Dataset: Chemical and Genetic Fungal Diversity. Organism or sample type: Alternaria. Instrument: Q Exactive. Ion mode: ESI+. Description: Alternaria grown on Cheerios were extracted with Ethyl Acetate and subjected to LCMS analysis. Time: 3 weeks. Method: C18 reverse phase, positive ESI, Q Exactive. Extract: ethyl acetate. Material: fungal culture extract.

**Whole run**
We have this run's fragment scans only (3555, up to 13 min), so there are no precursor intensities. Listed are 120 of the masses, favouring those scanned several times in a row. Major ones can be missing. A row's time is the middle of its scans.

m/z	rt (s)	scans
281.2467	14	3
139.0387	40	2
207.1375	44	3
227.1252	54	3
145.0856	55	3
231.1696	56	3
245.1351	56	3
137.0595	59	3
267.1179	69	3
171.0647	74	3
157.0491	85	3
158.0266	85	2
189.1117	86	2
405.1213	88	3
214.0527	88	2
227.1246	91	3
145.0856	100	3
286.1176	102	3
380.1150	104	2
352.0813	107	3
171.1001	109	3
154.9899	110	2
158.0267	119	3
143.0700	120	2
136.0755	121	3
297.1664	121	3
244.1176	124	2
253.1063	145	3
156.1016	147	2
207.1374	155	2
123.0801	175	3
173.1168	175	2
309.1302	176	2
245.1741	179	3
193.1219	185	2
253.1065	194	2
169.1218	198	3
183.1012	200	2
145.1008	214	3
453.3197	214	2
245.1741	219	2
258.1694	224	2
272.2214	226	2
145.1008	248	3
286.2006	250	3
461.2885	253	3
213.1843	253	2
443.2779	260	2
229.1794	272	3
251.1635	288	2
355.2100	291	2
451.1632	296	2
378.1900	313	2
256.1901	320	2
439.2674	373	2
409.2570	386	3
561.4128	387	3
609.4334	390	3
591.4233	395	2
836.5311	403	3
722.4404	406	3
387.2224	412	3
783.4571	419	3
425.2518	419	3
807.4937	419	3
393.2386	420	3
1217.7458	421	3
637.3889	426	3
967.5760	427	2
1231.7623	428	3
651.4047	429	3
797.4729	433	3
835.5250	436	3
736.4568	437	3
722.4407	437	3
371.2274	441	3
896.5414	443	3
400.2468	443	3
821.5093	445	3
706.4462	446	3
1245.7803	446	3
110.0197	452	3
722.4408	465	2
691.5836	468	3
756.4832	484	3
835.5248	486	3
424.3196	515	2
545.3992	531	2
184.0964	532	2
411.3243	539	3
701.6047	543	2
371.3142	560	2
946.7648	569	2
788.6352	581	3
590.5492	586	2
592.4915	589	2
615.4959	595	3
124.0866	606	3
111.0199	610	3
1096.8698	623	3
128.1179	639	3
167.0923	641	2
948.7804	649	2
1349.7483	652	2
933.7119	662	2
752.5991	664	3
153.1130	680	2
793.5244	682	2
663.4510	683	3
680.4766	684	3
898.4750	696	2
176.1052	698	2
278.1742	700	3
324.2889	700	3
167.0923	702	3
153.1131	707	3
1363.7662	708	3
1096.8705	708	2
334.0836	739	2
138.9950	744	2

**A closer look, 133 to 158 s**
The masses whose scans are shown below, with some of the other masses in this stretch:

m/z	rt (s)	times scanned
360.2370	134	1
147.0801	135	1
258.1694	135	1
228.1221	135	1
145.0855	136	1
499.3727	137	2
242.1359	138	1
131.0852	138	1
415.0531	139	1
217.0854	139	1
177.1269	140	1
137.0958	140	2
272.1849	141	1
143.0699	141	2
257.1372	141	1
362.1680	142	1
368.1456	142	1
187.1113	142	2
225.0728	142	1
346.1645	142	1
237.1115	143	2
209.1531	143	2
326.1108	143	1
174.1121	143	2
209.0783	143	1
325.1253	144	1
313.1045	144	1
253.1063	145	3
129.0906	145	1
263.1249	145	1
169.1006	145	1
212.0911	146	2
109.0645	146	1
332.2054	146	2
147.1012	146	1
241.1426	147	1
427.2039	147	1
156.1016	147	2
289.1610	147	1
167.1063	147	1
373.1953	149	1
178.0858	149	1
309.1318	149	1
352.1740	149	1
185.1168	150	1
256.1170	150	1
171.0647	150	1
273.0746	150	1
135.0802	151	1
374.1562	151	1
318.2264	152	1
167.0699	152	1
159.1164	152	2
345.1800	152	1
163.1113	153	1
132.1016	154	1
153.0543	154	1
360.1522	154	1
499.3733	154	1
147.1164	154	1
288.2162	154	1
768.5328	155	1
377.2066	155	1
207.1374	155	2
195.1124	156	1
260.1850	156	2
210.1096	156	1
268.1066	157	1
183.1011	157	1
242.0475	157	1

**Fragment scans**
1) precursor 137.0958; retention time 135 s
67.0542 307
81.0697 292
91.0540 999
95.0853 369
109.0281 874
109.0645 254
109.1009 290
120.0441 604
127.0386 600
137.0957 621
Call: Ion formula C9H13O+; adduct and structure open.
Peak formulas, by exact mass:
  67.0542 C5H7+
  81.0697 C6H9+
  91.0540 C7H7+
  95.0853 C7H11+
  109.0645 C7H9O+
  109.1009 C8H13+
  137.0957 precursor

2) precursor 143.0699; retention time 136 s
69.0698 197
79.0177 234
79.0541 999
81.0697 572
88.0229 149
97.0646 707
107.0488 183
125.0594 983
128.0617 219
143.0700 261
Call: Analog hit: Terrein | CCCC1CC(=O)C(=O)C1=O | [M+H]+ | delta -12.0000 | -C. Likely C7H10O3, observed as [M+H]+. The formula is firmer than the structure.
Peak formulas, by exact mass:
  69.0698 C5H9+
  79.0541 C6H7+
  81.0697 C6H9+
  97.0646 C6H9O+
  107.0488 C7H7O+
  125.0594 C7H9O2+
  143.0700 precursor

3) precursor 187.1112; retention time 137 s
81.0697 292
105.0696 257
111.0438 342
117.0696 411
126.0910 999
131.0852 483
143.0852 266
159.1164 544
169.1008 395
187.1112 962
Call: Ion formula probably C13H15O+.
Peak formulas, by exact mass:
  81.0697 C6H9+
  105.0696 C8H9+
  117.0696 C9H9+
  131.0852 C10H11+
  143.0852 C11H11+
  159.1164 C12H15+
  169.1008 C13H13+
  187.1112 precursor

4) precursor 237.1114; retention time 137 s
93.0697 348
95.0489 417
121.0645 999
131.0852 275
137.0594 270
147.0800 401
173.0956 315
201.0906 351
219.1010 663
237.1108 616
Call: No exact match. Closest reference: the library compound, CC1C(=O)OC2C3=C(CO)C(=O)C=CC3(C)CCC12 ([M+H]+ 263.1278), shifted by -26.0157 (-C2H2). That gives C13H16O4 ([M+H]+). The link is tentative.
Peak formulas, by exact mass:
  93.0697 C7H9+
  95.0489 C6H7O+
  121.0645 C8H9O+
  131.0852 C10H11+
  147.0800 C10H11O+
  173.0956 C12H13O+
  201.0906 C13H13O2+
  219.1010 C13H15O3+
  237.1108 precursor

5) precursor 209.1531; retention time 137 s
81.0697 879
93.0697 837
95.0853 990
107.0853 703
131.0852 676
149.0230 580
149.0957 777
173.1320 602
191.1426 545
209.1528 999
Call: Ion formula C13H21O2+; adduct and structure open.
Peak formulas, by exact mass:
  81.0697 C6H9+
  93.0697 C7H9+
  95.0853 C7H11+
  107.0853 C8H11+
  131.0852 C10H11+
  149.0957 C10H13O+
  173.1320 C13H17+
  191.1426 C13H19O+
  209.1528 precursor

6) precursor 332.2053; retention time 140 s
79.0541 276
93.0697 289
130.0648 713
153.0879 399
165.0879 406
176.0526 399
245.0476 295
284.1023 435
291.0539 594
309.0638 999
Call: Ion formula probably C16H30NO6+. A better scan would help confirm this.

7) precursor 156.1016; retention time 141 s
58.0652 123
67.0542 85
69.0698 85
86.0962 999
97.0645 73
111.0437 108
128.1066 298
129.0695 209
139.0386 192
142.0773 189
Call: Ion formula C8H14NO2+; adduct and structure open.
Peak formulas, by exact mass:
  58.0652 C3H8N+
  67.0542 C5H7+
  69.0698 C5H9+
  86.0962 C5H12N+
  97.0645 C6H9O+
  111.0437 C6H7O2+
  128.1066 C7H14NO+

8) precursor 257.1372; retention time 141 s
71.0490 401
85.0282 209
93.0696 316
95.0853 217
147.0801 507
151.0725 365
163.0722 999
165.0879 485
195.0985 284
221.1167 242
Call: C13H21O5+; most likely C13H20O5 as [M+H]+. No structure assigned.
Peak formulas, by exact mass:
  71.0490 C4H7O+
  85.0282 C4H5O2+
  93.0696 C7H9+
  95.0853 C7H11+
  147.0801 C10H11O+
  221.1167 C13H17O3+

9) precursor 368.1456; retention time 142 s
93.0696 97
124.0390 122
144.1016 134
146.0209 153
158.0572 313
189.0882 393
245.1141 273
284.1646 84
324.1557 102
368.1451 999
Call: C19H23NNaO5+; most likely C19H23NO5 as [M+Na]+. No structure assigned.
Peak formulas, by exact mass:
  93.0696 C7H9+
  124.0390 C6H6NO2+
  144.1016 C7H14NO2+
  146.0209 C6H5NNaO2+
  158.0572 C8H9NNaO+
  189.0882 C10H14NaO2+
  245.1141 C13H18NaO3+
  284.1646 C18H22NO2+
  324.1557 C18H23NNaO3+
  368.1451 precursor

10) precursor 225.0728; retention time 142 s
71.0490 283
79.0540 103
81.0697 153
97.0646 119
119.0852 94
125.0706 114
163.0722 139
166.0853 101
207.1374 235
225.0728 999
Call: C9H14NaO5+; most likely C9H14O5 as [M+Na]+. No structure assigned. A better scan would help confirm this.
Peak formulas, by exact mass:
  71.0490 C4H7O+
  79.0540 C6H7+
  81.0697 C6H9+
  97.0646 C6H9O+
  163.0722 C8H12NaO2+
  225.0728 precursor

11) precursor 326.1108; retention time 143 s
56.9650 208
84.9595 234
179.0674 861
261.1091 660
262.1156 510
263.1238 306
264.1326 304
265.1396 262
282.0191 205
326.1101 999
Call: Unknown.

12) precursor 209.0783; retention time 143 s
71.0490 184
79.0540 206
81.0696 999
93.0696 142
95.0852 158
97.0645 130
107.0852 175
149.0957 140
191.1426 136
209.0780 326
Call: Ion formula C9H14NaO4+; adduct and structure open. This ion alone may not settle the call.
Peak formulas, by exact mass:
  71.0490 C4H7O+
  79.0540 C6H7+
  81.0696 C6H9+
  93.0696 C7H9+
  95.0852 C7H11+
  97.0645 C6H9O+
  107.0852 C8H11+
  209.0780 precursor

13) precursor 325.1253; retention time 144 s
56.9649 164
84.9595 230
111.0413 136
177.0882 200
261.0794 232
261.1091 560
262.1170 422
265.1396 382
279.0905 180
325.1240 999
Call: Ion formula probably C14H22NaO7+. This ion alone may not settle the call.
Peak formulas, by exact mass:
  111.0413 C4H8NaO2+
  177.0882 C9H14NaO2+
  261.1091 C13H18NaO4+
  262.1170 C13H19NaO4+•
  325.1240 precursor

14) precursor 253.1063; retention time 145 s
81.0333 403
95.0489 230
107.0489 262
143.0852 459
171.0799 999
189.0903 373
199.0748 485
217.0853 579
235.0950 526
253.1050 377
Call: C13H17O5+; most likely C13H16O5 as [M+H]+. No structure assigned.
Peak formulas, by exact mass:
  81.0333 C5H5O+
  95.0489 C6H7O+
  107.0489 C7H7O+
  143.0852 C11H11+
  171.0799 C12H11O+
  189.0903 C12H13O2+
  199.0748 C13H11O2+
  217.0853 C13H13O3+
  235.0950 C13H15O4+
  253.1050 precursor

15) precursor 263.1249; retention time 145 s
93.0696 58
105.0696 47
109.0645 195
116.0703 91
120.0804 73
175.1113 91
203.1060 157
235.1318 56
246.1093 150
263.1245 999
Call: By mass alone: 120.0804 C8H10N+, 116.0703 C5H10NO2+, 109.0645 C7H9O+, 105.0696 C8H9+, 93.0696 C7H9+. Possible markers: 120.0804 (phenylalanine immonium).

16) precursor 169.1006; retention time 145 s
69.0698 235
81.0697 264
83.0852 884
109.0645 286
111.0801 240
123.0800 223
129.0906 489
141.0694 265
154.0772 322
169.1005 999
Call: Ion formula probably C13H13+.

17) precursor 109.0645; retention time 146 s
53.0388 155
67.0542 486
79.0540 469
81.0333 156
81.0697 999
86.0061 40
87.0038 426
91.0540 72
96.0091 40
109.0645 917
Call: Ion formula C7H9O+; adduct and structure open.
Peak formulas, by exact mass:
  53.0388 C4H5+
  67.0542 C5H7+
  79.0540 C6H7+
  81.0333 C5H5O+
  81.0697 C6H9+
  91.0540 C7H7+
  109.0645 precursor

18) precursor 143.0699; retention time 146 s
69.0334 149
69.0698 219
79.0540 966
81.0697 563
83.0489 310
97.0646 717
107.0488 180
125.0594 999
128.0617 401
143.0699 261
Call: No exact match. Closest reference: Terrein, CCCC1CC(=O)C(=O)C1=O ([M+H]+ 155.0703), shifted by -12.0000 (-C). That gives C7H10O3 ([M+H]+). The formula is firmer than the structure.
Peak formulas, by exact mass:
  69.0334 C4H5O+
  69.0698 C5H9+
  79.0540 C6H7+
  81.0697 C6H9+
  83.0489 C5H7O+
  97.0646 C6H9O+
  107.0488 C7H7O+
  125.0594 C7H9O2+
  143.0699 precursor

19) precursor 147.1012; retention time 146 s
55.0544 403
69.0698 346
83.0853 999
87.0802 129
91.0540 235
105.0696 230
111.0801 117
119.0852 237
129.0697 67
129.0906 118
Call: C7H15O3+; most likely C7H14O3 as [M+H]+. No structure assigned.
Peak formulas, by exact mass:
  55.0544 C4H7+
  69.0698 C5H9+
  83.0853 C6H11+
  87.0802 C5H11O+
  111.0801 C7H11O+
  129.0906 C7H13O2+
Possible structures for C7H14O3 [M+H]+ (probability):
  7-hydroxyheptanoic acid, O=C(O)CCCCCCO 0.12
  other 0.88

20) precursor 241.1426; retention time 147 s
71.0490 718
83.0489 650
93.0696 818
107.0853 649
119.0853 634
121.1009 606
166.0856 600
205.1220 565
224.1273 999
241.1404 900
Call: Precursor loses 2 H2O to 205.1220. By mass alone: 119.0853 C9H11+, 107.0853 C8H11+, 93.0696 C7H9+, 83.0489 C5H7O+, 71.0490 C4H7O+.

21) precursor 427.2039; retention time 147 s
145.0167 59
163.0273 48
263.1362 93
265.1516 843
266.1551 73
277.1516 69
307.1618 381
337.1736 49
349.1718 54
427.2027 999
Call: Ion formula probably C18H32N2NaO8+.
Peak formulas, by exact mass:
  263.1362 C12H20N2NaO3+
  265.1516 C12H22N2NaO3+
  277.1516 C13H22N2NaO3+
  307.1618 C14H24N2NaO4+
  349.1718 C16H26N2NaO5+
  427.2027 precursor

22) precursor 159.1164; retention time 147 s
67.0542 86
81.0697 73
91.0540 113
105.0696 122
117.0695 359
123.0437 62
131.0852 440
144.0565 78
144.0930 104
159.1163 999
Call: Ion formula C12H15+; adduct and structure open.
Peak formulas, by exact mass:
  67.0542 C5H7+
  81.0697 C6H9+
  91.0540 C7H7+
  105.0696 C8H9+
  117.0695 C9H9+
  131.0852 C10H11+
  144.0930 C11H12+•
  159.1163 precursor

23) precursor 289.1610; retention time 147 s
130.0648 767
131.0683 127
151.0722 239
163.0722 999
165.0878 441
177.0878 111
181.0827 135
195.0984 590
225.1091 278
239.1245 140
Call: C10H21N6O4+; most likely C10H20N6O4 as [M+H]+. No structure assigned.
Peak formulas, by exact mass:
  177.0878 C7H9N6+
  195.0984 C7H11N6O+
  225.1091 C8H13N6O2+
  239.1245 C9H15N6O2+
Possible structures for C10H20N6O4 [M+H]+ (probability):
  COCNc1nc(NCOC)nc(N(CO)COC)n1 0.33
  COCN(CO)c1nc(N)nc(N(COC)COC)n1 0.23
  other 0.44

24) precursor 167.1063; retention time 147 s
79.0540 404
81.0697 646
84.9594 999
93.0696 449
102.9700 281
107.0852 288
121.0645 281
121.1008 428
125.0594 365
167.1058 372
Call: C10H15O2+; most likely C10H14O2 as [M+H]+. No structure assigned.
Peak formulas, by exact mass:
  79.0540 C6H7+
  81.0697 C6H9+
  93.0696 C7H9+
  107.0852 C8H11+
  121.0645 C8H9O+
  125.0594 C7H9O2+
  167.1058 precursor
Possible structures for C10H14O2 [M+H]+ (probability):
  Perillic acid, C=C(C)C1CC=C(C(=O)O)CC1 0.10
  myrtenic acid, CC1(C)C2CC=C(C(=O)O)C1C2 0.06
  other 0.84

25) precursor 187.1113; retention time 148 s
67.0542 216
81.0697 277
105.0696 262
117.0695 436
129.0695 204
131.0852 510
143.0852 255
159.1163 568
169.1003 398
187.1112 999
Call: Ion formula C13H15O+; adduct and structure open.
Peak formulas, by exact mass:
  67.0542 C5H7+
  81.0697 C6H9+
  105.0696 C8H9+
  117.0695 C9H9+
  129.0695 C10H9+
  131.0852 C10H11+
  143.0852 C11H11+
  159.1163 C12H15+
  169.1003 C13H13+
  187.1112 precursor

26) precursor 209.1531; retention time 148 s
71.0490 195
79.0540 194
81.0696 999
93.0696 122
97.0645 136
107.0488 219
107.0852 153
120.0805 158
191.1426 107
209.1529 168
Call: Level 4: C13H21O2+.
Peak formulas, by exact mass:
  71.0490 C4H7O+
  79.0540 C6H7+
  81.0696 C6H9+
  93.0696 C7H9+
  97.0645 C6H9O+
  107.0488 C7H7O+
  107.0852 C8H11+
  191.1426 C13H19O+
  209.1529 precursor

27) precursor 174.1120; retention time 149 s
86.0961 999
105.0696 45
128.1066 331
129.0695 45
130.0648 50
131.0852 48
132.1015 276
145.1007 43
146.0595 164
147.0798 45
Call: Tentatively N-acetyl-l-leucine, CC(=O)NC(CC(C)C)C(=O)O or a related isomer (C8H15NO3, [M+H]+). Class: Carboxylic acids and derivatives.
Peak formulas, by exact mass:
  86.0961 C5H12N+
  128.1066 C7H14NO+
  132.1015 C6H14NO2+

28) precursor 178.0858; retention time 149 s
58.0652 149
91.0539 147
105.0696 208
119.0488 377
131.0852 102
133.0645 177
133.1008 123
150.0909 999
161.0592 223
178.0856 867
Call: Ion formula C10H12NO2+; adduct and structure open. A better scan would help confirm this.
Peak formulas, by exact mass:
  58.0652 C3H8N+
  91.0539 C7H7+
  105.0696 C8H9+
  119.0488 C8H7O+
  133.0645 C9H9O+
  150.0909 C9H12NO+
  161.0592 C10H9O2+
  178.0856 precursor

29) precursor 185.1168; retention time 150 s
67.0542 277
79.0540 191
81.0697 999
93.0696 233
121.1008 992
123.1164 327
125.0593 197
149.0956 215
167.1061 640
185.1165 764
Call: C10H17O3+; most likely C10H16O3 as [M+H]+. No structure assigned.
Peak formulas, by exact mass:
  67.0542 C5H7+
  79.0540 C6H7+
  81.0697 C6H9+
  93.0696 C7H9+
  123.1164 C9H15+
  125.0593 C7H9O2+
  149.0956 C10H13O+
  167.1061 C10H15O2+
  185.1165 precursor

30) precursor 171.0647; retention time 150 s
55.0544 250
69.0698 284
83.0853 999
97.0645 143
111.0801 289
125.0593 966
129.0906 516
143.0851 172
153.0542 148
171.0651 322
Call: C8H11O4+; most likely C8H10O4 as [M+H]+. No structure assigned.
Peak formulas, by exact mass:
  55.0544 C4H7+
  69.0698 C5H9+
  83.0853 C6H11+
  97.0645 C6H9O+
  125.0593 C7H9O2+
  153.0542 C8H9O3+
  171.0651 precursor
Possible structures for C8H10O4 [M+H]+ (probability):
  Penicillic acid, C=C(C)C(=O)C(=CC(=O)O)OC 0.14
  5-hydroxy-4-methoxy-5-prop-1-en-2-ylfuran-2-one, C=C(C)C1(O)OC(=O)C=C1OC 0.06
  other 0.80

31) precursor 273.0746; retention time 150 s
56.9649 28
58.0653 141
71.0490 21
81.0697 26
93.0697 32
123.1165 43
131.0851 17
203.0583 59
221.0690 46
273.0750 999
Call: Ion formula probably C15H13O5+. A better scan would help confirm this.

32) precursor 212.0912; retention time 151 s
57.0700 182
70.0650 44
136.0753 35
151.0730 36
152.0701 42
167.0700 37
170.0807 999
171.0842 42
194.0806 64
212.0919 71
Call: Ion formula C10H14NO4+; adduct and structure open.
Peak formulas, by exact mass:
  57.0700 C4H9+
  70.0650 C4H8N+
  152.0701 C8H10NO2+
  170.0807 C8H12NO3+
  194.0806 C10H12NO3+
  212.0919 precursor

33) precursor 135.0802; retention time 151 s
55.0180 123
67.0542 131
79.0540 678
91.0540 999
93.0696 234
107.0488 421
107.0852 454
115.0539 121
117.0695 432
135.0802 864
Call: Ion formula C9H11O+; adduct and structure open.
Peak formulas, by exact mass:
  55.0180 C3H3O+
  67.0542 C5H7+
  79.0540 C6H7+
  91.0540 C7H7+
  93.0696 C7H9+
  107.0488 C7H7O+
  107.0852 C8H11+
  117.0695 C9H9+
  135.0802 precursor

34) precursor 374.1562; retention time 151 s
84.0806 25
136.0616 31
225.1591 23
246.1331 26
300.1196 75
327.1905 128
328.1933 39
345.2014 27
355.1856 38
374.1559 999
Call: Ion formula probably C18H25NNaO6+. A better scan would help confirm this.

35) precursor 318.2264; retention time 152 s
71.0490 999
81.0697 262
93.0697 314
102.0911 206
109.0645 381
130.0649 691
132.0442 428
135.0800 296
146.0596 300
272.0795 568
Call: By mass alone: 130.0649 C9H8N+, 109.0645 C7H9O+, 102.0911 C5H12NO+, 93.0697 C7H9+, 81.0697 C6H9+, 71.0490 C4H7O+. Possible markers: 130.0649 (indole methylene).

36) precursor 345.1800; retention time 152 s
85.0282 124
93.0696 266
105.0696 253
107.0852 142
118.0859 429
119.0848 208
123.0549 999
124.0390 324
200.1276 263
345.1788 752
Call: Ion formula probably C19H25N2O4+.
Peak formulas, by exact mass:
  85.0282 C4H5O2+
  93.0696 C7H9+
  105.0696 C8H9+
  107.0852 C8H11+
  118.0859 C5H12NO2+
  119.0848 C9H11+
  123.0549 C6H7N2O+
  124.0390 C6H6NO2+
  200.1276 C10H18NO3+
  345.1788 precursor

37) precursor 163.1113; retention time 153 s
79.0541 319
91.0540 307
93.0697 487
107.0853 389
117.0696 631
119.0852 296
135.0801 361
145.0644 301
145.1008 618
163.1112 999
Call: Precursor loses H2O to 145.1008, C2H4 to 135.0801, C2H6O to 117.0696. Formula candidates: C11H15O+, score 0.96. Assuming C11H15O+: assigned ions: 145.1008 C11H13+, 135.0801 C9H11O+, 119.0852 C9H11+, 117.0696 C9H9+, 107.0853 C8H11+, 93.0697 C7H9+, 91.0540 C7H7+, 79.0541 C6H7+.

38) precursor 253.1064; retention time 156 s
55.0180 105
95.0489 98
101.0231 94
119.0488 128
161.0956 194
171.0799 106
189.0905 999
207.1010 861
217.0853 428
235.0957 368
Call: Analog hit: Asperochrin F | CC1OC(=O)c2c(ccc(O)c2O)C1O | [M+H]+ | delta +42.0470 | +C3H6. That gives C13H16O5 ([M+H]+). The scaffold is a hypothesis.
Peak formulas, by exact mass:
  119.0488 C8H7O+
  161.0956 C11H13O+
  189.0905 C12H13O2+
  207.1010 C12H15O3+
  217.0853 C13H13O3+
  235.0957 C13H15O4+

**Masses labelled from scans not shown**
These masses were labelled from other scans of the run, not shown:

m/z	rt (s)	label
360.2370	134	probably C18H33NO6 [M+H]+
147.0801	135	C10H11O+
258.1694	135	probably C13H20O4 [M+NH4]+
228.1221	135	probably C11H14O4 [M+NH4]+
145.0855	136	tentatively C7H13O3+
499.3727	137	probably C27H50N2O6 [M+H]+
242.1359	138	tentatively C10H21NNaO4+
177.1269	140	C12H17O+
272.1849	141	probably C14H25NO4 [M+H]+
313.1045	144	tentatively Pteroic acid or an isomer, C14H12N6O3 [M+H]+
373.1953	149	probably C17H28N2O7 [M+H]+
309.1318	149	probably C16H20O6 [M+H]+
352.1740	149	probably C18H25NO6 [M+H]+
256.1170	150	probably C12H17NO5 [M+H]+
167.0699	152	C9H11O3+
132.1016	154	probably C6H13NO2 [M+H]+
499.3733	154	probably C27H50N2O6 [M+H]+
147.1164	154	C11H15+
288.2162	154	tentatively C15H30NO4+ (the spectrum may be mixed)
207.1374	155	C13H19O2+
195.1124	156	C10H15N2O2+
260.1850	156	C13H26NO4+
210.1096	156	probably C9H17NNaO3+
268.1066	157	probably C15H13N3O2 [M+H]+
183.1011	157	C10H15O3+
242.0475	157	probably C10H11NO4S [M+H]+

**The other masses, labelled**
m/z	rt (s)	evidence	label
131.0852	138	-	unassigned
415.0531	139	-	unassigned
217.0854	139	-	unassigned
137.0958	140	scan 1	C9H13O+
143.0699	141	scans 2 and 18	probably C7H10O3 [M+H]+
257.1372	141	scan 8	probably C13H20O5 [M+H]+
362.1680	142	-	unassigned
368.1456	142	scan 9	probably C19H23NO5 [M+Na]+
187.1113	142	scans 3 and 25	tentatively C13H15O+
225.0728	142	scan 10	probably C9H14O5 [M+Na]+
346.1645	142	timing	probably [M+H]+ of the molecule that gives 368.1456 (C19H23NO5)
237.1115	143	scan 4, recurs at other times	probably C13H16O4 [M+H]+ (perhaps background, or a peak's tail)
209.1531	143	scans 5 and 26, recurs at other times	C13H21O2+ (perhaps background, or a peak's tail)
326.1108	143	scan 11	unassigned
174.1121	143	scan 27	tentatively N-acetyl-l-leucine or an isomer, C8H15NO3 [M+H]+
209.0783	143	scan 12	probably C9H14NaO4+
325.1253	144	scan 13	tentatively C14H22NaO7+
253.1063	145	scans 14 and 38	probably C13H16O5 [M+H]+
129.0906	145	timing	probably [M+H-H2O]+ of the molecule that gives 147.1012 (C7H14O3)
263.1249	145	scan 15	unassigned
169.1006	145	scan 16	tentatively C13H13+
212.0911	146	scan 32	C10H14NO4+
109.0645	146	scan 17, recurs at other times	C7H9O+ (perhaps background, or a peak's tail)
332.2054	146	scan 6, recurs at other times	tentatively C16H30NO6+ (perhaps background, or a peak's tail)
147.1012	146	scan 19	probably C7H14O3 [M+H]+
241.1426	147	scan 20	unassigned
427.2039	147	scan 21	tentatively C18H32N2NaO8+
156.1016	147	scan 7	C8H14NO2+
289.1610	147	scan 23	probably C10H20N6O4 [M+H]+
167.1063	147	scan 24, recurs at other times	probably C10H14O2 [M+H]+ (perhaps background, or a peak's tail)
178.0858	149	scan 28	probably C10H12NO2+
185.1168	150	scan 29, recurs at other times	probably C10H16O3 [M+H]+ (perhaps background, or a peak's tail)
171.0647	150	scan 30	probably C8H10O4 [M+H]+
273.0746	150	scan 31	tentatively C15H13O5+
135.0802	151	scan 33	C9H11O+
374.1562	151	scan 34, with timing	probably [M+Na]+ of the molecule that gives 352.1740 (C18H25NO6)
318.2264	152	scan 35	unassigned
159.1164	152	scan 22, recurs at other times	C12H15+ (perhaps background, or a peak's tail)
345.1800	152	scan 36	tentatively C19H25N2O4+
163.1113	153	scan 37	unassigned
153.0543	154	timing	probably [M+H-H2O]+ of the molecule that gives 171.0647 (C8H10O4)
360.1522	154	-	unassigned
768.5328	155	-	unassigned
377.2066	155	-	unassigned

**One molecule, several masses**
- At 142 s, 2 masses probably come from one molecule, C19H23NO5: 368.1456 [M+Na]+ and 346.1645 [M+H]+.
- At 146 s, 2 masses probably come from one molecule, C7H14O3: 147.1012 [M+H]+ and 129.0906 [M+H-H2O]+.
- At 149 s, 2 masses probably come from one molecule, C18H25NO6: 352.1740 [M+H]+ and 374.1562 [M+Na]+.
- At 150 s, 2 masses probably come from one molecule, C8H10O4: 171.0647 [M+H]+ and 153.0543 [M+H-H2O]+.